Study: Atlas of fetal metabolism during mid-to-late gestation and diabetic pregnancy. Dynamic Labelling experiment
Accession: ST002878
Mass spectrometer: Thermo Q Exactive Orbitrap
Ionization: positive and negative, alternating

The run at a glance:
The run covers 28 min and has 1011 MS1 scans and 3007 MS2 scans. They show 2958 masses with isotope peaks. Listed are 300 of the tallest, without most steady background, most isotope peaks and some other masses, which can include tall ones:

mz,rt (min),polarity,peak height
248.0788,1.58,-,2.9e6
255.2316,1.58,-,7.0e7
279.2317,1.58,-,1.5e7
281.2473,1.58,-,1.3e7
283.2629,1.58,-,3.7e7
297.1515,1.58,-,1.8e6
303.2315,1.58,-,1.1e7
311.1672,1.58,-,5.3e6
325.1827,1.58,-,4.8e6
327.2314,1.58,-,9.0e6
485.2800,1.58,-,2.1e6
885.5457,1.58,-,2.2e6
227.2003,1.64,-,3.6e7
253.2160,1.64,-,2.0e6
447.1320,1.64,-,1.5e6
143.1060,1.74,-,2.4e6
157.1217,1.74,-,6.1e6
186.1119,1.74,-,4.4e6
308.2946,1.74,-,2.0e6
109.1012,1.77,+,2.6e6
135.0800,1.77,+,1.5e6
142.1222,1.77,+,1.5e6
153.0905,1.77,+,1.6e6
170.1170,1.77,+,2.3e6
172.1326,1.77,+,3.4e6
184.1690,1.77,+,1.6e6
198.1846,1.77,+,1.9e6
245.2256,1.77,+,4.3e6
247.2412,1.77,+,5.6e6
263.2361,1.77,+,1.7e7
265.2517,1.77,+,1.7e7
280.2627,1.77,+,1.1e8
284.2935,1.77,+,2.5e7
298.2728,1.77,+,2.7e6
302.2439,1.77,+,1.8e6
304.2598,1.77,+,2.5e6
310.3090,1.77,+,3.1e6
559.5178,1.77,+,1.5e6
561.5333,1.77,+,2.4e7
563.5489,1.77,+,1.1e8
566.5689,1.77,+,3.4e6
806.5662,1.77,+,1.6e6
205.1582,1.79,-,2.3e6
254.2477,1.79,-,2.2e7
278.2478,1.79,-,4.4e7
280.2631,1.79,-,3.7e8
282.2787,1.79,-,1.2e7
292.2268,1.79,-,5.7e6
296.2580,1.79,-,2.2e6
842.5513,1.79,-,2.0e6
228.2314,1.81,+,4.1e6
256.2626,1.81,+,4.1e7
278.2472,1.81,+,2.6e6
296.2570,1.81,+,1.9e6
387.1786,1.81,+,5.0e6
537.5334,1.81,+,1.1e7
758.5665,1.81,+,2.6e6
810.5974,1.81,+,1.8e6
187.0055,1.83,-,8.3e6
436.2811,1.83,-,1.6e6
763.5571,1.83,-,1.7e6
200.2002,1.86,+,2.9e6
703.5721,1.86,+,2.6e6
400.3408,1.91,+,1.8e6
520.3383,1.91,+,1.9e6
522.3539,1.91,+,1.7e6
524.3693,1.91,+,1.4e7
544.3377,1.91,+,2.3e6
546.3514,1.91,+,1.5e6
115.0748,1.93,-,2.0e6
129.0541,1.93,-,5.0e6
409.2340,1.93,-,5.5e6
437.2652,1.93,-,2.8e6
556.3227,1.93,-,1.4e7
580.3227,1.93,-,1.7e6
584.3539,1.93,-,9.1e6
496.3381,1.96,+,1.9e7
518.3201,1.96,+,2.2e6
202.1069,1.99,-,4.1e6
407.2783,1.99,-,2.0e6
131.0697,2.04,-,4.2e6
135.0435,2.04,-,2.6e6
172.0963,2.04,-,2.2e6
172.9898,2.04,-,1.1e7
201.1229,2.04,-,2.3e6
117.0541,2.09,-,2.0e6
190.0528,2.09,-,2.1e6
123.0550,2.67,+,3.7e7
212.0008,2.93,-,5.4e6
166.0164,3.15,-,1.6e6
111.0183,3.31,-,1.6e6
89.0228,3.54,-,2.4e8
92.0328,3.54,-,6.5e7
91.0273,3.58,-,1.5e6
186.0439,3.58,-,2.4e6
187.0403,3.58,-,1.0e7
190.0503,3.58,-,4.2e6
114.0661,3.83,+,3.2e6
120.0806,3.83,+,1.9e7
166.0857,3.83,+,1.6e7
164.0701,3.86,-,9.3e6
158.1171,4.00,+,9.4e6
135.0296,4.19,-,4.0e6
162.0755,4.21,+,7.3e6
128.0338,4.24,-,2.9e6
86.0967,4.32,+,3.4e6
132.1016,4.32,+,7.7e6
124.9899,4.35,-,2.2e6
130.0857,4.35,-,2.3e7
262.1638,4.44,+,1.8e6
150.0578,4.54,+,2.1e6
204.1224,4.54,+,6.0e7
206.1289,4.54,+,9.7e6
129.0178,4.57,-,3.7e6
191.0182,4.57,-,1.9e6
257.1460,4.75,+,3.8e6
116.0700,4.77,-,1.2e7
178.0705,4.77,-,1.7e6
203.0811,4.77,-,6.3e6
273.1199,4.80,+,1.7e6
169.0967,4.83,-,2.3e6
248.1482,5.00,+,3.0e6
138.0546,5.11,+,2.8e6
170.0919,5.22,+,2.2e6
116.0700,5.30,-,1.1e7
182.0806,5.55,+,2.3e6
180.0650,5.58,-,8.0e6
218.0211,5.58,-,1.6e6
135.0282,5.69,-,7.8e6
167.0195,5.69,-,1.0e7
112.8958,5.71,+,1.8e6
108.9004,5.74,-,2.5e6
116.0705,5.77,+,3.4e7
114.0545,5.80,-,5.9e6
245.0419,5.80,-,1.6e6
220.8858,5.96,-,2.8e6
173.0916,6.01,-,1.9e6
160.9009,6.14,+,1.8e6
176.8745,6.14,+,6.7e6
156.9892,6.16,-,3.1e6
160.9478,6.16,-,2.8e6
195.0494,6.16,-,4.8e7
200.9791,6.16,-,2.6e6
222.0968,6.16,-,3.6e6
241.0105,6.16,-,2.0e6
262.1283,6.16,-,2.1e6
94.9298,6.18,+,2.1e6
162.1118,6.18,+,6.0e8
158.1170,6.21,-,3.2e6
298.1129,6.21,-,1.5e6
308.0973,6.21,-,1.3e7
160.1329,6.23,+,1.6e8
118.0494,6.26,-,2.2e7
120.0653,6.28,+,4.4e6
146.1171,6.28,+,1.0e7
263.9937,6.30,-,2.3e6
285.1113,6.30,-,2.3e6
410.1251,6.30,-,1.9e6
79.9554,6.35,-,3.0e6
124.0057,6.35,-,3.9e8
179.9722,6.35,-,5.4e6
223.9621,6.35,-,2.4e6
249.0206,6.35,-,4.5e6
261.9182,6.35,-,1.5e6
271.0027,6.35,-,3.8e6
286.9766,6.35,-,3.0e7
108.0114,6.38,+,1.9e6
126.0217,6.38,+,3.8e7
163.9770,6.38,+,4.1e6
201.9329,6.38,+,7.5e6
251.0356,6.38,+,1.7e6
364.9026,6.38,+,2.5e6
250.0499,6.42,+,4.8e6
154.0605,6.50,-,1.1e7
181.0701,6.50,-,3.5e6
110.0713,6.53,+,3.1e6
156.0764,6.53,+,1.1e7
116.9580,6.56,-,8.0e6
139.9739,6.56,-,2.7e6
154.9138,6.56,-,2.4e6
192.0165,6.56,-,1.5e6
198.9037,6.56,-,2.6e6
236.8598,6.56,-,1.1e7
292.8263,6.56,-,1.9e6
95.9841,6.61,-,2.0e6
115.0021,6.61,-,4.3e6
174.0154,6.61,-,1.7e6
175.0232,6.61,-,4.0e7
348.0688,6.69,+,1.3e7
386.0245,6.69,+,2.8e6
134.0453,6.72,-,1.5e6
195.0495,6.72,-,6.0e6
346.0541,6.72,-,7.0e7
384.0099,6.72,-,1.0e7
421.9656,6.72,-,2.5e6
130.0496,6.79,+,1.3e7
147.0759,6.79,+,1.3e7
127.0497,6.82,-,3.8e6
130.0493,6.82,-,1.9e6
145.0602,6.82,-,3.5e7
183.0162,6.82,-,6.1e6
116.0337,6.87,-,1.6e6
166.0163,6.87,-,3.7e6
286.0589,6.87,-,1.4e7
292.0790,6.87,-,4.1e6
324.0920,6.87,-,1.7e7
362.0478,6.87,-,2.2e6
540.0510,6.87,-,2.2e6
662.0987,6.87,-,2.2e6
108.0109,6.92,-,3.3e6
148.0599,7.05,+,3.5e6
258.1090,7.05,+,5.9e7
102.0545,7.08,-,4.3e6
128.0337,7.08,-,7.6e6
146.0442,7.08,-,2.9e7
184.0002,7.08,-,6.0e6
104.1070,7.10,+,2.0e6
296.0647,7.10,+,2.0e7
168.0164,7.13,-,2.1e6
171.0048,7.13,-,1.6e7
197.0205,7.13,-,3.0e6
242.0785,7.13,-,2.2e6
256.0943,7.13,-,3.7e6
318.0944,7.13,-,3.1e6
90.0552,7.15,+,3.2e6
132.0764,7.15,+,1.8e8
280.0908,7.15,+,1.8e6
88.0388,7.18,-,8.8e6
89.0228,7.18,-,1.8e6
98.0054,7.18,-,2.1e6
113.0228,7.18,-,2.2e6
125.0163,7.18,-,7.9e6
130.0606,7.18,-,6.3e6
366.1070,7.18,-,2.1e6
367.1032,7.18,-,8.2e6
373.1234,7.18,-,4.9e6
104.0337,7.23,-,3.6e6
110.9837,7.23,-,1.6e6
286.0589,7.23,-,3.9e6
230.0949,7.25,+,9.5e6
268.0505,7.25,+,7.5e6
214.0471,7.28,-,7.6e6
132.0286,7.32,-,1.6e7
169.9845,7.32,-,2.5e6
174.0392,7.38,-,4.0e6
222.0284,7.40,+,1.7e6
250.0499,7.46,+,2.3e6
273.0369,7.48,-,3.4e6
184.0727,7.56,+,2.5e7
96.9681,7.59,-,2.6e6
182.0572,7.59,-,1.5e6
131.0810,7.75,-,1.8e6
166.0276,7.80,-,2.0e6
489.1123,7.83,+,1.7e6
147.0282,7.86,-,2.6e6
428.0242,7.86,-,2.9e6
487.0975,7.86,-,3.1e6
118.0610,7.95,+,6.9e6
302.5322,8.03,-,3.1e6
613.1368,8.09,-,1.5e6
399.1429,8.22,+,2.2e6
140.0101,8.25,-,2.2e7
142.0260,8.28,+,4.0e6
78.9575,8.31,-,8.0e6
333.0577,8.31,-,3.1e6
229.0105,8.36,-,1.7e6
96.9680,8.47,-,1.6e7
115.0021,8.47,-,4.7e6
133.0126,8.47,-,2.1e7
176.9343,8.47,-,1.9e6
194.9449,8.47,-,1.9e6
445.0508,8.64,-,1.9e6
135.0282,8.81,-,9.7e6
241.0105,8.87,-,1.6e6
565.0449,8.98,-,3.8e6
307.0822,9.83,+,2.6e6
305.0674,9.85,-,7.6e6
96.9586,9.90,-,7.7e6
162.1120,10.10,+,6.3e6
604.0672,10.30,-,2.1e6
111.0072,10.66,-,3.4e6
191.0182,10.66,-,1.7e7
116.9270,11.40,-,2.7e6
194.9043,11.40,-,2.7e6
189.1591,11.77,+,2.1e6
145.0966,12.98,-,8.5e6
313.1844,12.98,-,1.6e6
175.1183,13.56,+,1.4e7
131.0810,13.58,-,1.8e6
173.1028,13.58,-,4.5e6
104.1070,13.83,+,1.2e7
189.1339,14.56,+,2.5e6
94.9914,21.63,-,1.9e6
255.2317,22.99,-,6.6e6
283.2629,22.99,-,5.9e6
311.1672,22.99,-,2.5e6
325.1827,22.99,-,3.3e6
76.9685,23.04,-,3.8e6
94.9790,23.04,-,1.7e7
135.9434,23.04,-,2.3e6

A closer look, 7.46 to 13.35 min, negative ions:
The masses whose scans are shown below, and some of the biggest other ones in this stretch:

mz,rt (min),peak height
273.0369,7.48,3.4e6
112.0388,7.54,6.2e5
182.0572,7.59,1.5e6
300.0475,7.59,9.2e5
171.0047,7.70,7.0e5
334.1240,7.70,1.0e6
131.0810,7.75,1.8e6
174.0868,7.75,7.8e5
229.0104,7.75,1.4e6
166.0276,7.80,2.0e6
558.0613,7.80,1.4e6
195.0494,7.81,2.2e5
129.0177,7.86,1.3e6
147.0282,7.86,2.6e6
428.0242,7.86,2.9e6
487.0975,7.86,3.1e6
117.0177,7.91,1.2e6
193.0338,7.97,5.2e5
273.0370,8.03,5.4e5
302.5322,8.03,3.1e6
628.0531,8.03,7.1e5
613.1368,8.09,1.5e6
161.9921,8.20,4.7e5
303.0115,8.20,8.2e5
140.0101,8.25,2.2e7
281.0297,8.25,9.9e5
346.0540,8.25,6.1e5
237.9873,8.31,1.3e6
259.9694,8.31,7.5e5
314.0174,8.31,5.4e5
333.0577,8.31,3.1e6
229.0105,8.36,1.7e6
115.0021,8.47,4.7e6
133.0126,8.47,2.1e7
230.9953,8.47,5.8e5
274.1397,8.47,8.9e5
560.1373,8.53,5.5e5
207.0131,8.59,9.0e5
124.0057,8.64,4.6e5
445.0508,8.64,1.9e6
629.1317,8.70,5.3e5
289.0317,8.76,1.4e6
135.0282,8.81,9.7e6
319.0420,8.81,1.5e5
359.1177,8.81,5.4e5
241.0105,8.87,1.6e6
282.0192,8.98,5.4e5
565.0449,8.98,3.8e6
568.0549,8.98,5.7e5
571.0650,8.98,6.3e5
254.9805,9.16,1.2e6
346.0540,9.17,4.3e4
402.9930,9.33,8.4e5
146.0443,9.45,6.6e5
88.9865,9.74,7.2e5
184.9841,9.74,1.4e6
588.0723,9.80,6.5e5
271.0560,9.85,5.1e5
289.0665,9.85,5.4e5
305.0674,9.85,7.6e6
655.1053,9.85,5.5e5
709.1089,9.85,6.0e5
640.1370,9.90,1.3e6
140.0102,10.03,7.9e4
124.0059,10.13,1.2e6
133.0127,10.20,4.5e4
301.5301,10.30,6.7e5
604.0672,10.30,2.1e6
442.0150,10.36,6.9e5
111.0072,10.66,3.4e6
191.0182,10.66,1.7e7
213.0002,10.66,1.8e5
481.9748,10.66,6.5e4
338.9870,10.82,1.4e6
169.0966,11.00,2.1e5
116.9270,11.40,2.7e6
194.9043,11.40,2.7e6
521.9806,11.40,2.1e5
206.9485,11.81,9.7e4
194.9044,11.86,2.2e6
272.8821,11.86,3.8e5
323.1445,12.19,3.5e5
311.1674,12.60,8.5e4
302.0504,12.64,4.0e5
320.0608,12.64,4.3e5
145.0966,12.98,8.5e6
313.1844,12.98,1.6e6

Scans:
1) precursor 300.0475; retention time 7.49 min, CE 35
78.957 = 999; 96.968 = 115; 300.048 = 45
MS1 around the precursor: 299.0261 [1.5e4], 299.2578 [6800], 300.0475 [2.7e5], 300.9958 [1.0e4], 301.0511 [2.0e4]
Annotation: Tentative composition C9H11N5O5P-. Another ion of the same compound would help confirm this. Some main peaks are unassigned, so the spectrum may be mixed.

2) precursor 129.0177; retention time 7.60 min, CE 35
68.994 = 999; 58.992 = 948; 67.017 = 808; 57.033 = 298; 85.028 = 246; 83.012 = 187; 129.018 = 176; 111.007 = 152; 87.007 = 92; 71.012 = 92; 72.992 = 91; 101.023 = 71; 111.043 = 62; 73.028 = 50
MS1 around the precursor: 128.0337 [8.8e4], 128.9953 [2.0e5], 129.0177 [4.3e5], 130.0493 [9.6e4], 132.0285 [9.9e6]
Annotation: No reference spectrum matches. No formula scored well. Mass differences fit H2O to 111.007, CO2 to 85.028, CH2O2 to 83.012.

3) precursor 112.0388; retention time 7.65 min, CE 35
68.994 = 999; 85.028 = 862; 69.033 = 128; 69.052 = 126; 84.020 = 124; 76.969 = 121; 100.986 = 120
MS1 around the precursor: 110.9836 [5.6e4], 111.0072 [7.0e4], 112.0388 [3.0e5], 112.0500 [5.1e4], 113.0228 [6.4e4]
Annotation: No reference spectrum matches. No formula scored well. Mass differences fit HCN to 85.028, HNCO to 69.033.

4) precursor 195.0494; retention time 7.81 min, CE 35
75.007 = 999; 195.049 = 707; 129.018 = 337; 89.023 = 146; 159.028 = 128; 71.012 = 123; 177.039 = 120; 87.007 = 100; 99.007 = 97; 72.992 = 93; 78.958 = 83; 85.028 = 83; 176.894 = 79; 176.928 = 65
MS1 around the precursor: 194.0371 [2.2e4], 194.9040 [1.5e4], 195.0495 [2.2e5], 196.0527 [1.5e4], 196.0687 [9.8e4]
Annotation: Ion formula C6H11O7-; adduct and structure open. This scan alone may not settle the call. Some main peaks are unassigned, so the spectrum may be mixed.

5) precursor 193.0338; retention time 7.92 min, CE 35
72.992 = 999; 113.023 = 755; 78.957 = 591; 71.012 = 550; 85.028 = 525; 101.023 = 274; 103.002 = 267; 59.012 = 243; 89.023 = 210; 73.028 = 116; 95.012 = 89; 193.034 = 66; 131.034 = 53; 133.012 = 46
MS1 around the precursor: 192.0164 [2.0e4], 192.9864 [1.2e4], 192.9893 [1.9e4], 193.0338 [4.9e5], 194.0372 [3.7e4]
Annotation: Tentative composition C6H9O7-. This scan alone may not settle the call. Some main peaks are unassigned, so the spectrum may be mixed.

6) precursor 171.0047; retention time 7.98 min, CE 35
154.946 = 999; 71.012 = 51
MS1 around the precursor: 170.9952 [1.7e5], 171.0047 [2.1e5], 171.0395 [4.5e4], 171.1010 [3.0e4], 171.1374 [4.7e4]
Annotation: Likely inorganic or metal-containing ion. Estimated probability 0.80. The spectrum may be mixed.

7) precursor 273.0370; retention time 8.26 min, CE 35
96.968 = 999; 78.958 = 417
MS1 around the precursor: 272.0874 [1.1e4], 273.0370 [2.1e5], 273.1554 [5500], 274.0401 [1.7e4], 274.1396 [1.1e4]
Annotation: C7H14O9P-; most likely C7H15O9P as [M-H]-. No structure assigned. Some main peaks are unassigned, so the spectrum may be mixed.

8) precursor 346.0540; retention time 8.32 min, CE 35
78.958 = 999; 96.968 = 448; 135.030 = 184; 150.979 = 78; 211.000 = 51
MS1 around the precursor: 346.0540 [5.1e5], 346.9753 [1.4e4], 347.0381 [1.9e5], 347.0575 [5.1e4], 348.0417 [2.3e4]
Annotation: Tentative composition C10H13N5O7P-. This scan alone may not settle the call. Some main peaks are unassigned, so the spectrum may be mixed.

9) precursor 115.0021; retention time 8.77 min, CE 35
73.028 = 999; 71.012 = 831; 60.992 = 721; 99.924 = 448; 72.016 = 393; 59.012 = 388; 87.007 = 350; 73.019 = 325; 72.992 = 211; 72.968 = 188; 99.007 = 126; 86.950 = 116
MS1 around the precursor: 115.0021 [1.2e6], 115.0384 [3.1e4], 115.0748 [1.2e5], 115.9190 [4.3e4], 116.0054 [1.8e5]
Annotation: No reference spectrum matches. No formula scored well. Mass differences fit CO to 87.007, C2H2O to 72.992, CO2 to 71.012.

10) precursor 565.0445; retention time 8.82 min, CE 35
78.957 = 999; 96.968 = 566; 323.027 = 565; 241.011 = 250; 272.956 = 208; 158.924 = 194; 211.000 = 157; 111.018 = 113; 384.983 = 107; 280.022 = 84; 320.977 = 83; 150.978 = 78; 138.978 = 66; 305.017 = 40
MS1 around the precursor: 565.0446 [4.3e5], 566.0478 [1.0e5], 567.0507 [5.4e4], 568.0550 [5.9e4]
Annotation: Ion formula C15H23N2O17P2-; adduct and structure open. Some main peaks are unassigned, so the spectrum may be mixed.

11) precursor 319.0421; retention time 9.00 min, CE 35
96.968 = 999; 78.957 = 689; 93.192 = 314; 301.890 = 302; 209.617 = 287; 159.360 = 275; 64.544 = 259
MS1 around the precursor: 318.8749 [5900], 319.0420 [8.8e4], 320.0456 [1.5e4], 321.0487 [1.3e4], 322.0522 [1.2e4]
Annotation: Tentative composition C8H16O11P-. Some main peaks are unassigned, so the spectrum may be mixed.

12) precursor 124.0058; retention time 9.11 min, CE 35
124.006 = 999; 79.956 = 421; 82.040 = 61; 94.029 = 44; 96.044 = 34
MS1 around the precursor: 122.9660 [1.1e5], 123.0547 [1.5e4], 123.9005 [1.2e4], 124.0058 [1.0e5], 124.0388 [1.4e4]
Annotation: Likely inorganic or metal-containing ion. This scan alone may not settle the call. Estimated probability 0.78.

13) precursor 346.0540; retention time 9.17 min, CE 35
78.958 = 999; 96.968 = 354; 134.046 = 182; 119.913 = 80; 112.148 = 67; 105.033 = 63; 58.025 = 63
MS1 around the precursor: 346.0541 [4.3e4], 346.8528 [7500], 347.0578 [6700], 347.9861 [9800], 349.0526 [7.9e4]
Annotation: Ion formula C10H13N5O7P-; adduct and structure open. This scan alone may not settle the call. Some main peaks are unassigned, so the spectrum may be mixed.

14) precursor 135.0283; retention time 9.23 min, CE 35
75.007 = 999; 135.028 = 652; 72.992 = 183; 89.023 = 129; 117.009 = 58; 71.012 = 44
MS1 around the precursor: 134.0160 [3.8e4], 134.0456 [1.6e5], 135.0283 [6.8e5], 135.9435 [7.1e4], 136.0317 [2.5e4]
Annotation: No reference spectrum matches. No formula scored well. Mass differences fit CH2O2 to 89.023, C2H4O2 to 75.007.

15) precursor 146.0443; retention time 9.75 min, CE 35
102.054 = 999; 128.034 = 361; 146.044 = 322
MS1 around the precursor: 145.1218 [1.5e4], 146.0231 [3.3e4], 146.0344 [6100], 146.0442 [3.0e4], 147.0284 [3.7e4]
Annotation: Ion formula C5H8NO4-; adduct and structure open. This scan alone may not settle the call. The spectrum may be mixed.

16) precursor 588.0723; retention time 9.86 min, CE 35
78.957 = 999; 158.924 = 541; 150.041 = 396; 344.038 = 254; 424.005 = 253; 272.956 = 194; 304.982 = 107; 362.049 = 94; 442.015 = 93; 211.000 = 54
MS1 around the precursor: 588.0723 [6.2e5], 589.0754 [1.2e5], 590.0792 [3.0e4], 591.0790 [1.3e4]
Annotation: Ion formula C16H24N5O15P2-; adduct and structure open. Some main peaks are unassigned, so the spectrum may be mixed.

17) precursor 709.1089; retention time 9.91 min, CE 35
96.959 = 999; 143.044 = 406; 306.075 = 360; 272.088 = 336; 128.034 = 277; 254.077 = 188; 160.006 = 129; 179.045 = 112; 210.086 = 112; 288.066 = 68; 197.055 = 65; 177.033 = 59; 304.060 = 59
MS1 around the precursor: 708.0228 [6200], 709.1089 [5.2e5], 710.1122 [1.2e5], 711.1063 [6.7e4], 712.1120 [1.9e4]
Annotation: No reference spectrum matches. No formula scored well.

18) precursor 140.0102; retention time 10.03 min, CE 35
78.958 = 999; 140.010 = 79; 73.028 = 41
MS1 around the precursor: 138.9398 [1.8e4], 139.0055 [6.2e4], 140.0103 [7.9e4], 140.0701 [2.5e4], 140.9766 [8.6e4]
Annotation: [M-H]- of C2H8NO4P; best candidate, uncertain: Ethanolamine phosphate, NCCOP(=O)(O)O. Some main peaks are unassigned, so the spectrum may be mixed.

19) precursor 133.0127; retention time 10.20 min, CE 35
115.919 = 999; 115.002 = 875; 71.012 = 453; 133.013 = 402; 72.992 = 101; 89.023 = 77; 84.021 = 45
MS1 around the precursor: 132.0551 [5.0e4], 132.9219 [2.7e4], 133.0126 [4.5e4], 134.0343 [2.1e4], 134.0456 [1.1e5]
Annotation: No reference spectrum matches. No formula scored well. Mass differences fit H2O to 115.002. The spectrum may be mixed.

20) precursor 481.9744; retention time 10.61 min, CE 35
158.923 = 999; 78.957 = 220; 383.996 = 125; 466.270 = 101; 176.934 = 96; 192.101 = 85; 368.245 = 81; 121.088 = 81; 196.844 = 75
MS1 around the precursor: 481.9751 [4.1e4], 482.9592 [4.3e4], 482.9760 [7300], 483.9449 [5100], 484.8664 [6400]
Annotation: Ion formula C9H15N3O14P3-; adduct and structure open. This scan alone may not settle the call. Some main peaks are unassigned, so the spectrum may be mixed.

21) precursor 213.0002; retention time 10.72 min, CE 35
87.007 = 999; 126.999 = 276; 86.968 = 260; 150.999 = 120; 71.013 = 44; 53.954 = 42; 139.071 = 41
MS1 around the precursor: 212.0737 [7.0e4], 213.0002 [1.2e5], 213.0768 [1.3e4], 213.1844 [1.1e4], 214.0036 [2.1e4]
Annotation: Tentative composition C6H6NaO7-. Another ion of the same compound would help confirm this.

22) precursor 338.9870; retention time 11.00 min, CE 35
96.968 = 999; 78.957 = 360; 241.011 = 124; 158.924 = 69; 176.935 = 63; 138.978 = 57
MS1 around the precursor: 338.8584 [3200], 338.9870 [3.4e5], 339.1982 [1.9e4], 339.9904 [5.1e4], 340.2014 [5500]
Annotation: Tentative composition C6H13O12P2-. The call may need more than this one scan. Some main peaks are unassigned, so the spectrum may be mixed.

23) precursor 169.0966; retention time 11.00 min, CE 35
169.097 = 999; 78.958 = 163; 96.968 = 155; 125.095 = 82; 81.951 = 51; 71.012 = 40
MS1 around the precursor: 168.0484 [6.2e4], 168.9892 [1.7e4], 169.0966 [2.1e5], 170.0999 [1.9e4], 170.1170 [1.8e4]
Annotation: Tentative composition C8H13N2O2-. The call may need more than this one scan.

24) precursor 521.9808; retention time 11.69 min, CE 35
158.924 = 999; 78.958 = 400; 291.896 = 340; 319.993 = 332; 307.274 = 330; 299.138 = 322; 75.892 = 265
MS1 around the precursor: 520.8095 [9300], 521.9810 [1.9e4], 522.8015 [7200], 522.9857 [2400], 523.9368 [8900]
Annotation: C10H15N5O14P3-; most likely C10H16N5O14P3 as [M-H]-. No structure assigned. Some main peaks are unassigned, so the spectrum may be mixed.

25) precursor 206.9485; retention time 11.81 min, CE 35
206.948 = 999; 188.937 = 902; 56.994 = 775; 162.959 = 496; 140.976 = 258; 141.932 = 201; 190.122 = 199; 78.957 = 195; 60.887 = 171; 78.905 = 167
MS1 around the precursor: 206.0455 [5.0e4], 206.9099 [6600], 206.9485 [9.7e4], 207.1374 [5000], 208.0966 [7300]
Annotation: Likely inorganic or metal-containing ion. Estimated probability 0.80.

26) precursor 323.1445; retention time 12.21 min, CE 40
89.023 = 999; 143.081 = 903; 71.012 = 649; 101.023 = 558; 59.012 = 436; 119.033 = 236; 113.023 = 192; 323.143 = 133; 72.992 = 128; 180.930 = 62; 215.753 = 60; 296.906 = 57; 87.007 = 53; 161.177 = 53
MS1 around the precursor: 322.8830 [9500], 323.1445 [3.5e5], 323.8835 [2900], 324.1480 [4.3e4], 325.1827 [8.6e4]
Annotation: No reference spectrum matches. No formula scored well. Mass differences fit C6H12O6 to 143.081.

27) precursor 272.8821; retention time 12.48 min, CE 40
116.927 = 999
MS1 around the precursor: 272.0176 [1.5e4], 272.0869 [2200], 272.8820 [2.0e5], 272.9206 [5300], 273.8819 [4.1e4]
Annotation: Likely inorganic or metal-containing ion. This scan alone may not settle the call. Estimated probability 0.78.

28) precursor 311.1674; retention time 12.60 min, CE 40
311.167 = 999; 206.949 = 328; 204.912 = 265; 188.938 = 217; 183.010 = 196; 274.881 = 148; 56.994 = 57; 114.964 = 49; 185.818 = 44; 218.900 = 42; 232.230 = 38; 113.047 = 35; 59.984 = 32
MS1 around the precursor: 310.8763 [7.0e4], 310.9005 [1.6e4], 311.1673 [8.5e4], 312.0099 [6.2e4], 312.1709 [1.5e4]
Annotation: C17H27O3S-; most likely C17H28O3S as [M-H]-. No structure assigned. The spectrum may be mixed.

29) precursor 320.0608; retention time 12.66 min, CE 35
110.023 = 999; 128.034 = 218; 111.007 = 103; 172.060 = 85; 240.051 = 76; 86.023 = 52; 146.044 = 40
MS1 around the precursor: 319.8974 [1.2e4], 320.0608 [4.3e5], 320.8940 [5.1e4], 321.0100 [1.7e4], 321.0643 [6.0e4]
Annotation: Tentative composition C11H14NO10-. Another ion of the same compound would help confirm this.

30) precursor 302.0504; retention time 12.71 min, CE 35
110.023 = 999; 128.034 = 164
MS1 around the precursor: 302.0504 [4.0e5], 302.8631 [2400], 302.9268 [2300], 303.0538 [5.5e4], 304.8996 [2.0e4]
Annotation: Ion formula C11H12NO9-; adduct and structure open. Another ion of the same compound would help confirm this.

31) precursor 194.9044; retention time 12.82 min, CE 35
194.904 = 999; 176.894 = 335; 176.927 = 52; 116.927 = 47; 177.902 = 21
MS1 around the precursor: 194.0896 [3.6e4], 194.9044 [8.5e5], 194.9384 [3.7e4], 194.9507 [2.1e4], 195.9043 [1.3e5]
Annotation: Likely inorganic or metal-containing ion. Estimated probability 0.80.

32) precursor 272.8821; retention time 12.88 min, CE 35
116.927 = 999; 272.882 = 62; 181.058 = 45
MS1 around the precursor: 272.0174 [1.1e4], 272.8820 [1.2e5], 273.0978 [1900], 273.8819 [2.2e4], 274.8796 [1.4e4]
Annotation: Likely inorganic or metal-containing ion. This scan alone may not settle the call. Estimated probability 0.78.

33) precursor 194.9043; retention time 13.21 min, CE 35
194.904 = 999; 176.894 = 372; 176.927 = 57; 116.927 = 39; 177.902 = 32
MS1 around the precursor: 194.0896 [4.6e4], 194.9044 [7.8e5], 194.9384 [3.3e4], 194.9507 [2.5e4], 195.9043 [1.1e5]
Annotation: Likely inorganic or metal-containing ion. Estimated probability 0.80.

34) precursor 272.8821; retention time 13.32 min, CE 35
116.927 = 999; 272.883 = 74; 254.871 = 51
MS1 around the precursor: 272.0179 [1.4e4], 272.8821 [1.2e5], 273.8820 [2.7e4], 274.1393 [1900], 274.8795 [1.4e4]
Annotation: Likely inorganic or metal-containing ion. Estimated probability 0.65.

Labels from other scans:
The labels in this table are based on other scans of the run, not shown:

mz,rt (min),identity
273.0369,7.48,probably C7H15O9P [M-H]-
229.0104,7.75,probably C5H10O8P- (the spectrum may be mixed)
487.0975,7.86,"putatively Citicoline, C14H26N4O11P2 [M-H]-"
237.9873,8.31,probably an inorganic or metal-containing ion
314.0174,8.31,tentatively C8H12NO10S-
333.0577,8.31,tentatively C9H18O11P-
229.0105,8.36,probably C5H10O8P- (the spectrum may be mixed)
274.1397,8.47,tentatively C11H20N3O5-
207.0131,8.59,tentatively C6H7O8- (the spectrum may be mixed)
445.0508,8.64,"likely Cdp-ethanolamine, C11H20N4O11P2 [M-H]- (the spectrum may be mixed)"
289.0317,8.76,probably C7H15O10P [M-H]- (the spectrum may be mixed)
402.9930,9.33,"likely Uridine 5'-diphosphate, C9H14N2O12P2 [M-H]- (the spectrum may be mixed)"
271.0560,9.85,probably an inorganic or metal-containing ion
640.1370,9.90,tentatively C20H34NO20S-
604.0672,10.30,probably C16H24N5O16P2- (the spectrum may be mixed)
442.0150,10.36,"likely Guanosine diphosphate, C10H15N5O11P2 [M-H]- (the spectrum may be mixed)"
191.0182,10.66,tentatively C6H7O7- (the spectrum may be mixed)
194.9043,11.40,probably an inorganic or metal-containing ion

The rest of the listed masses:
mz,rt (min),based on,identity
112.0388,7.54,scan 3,no label
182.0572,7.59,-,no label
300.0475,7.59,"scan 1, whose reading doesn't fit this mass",no label
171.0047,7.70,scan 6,probably an inorganic or metal-containing ion
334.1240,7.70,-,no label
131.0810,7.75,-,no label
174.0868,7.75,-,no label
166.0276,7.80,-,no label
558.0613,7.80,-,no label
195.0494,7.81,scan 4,probably C6H11O7- (the spectrum may be mixed)
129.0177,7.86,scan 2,no label
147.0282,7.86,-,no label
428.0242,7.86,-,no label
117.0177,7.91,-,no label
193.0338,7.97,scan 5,tentatively C6H9O7- (the spectrum may be mixed)
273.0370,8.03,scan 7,probably C7H15O9P [M-H]- (the spectrum may be mixed)
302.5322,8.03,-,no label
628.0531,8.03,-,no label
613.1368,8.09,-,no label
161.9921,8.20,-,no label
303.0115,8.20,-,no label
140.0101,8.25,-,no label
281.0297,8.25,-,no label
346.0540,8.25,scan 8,tentatively C10H13N5O7P- (the spectrum may be mixed)
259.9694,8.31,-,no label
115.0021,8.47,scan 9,no label
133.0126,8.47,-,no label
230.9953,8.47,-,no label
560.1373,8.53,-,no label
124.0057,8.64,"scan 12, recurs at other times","probably an inorganic or metal-containing ion (perhaps background, or a peak's tail)"
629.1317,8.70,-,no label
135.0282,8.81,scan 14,no label
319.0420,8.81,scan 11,tentatively C8H16O11P- (the spectrum may be mixed)
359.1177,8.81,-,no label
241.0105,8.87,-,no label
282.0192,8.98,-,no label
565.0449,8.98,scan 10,probably C15H23N2O17P2- (the spectrum may be mixed)
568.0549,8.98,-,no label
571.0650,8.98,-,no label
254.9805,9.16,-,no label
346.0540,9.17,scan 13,probably C10H13N5O7P- (the spectrum may be mixed)
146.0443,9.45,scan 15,probably C5H8NO4- (the spectrum may be mixed)
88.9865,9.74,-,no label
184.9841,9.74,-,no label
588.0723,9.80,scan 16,probably C16H24N5O15P2- (the spectrum may be mixed)
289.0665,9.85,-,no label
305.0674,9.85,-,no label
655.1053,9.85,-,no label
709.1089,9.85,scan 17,no label
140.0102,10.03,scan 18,"tentatively Ethanolamine phosphate, C2H8NO4P [M-H]- (the spectrum may be mixed)"
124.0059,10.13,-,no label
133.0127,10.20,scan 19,no label
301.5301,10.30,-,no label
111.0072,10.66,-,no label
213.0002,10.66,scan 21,tentatively C6H6NaO7-
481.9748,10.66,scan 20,probably C9H15N3O14P3- (the spectrum may be mixed)
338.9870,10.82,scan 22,tentatively C6H13O12P2- (the spectrum may be mixed)
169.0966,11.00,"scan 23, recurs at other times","tentatively C8H13N2O2- (perhaps background, or a peak's tail)"
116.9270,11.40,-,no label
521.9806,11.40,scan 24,probably C10H16N5O14P3 [M-H]- (the spectrum may be mixed)
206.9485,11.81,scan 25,probably an inorganic or metal-containing ion
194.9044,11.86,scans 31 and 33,probably an inorganic or metal-containing ion
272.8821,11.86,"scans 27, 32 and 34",probably an inorganic or metal-containing ion
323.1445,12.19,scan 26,no label
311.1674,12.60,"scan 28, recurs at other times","probably C17H28O3S [M-H]- (the spectrum may be mixed) (perhaps background, or a peak's tail)"
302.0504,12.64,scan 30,probably C11H12NO9-
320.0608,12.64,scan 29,tentatively C11H14NO10-
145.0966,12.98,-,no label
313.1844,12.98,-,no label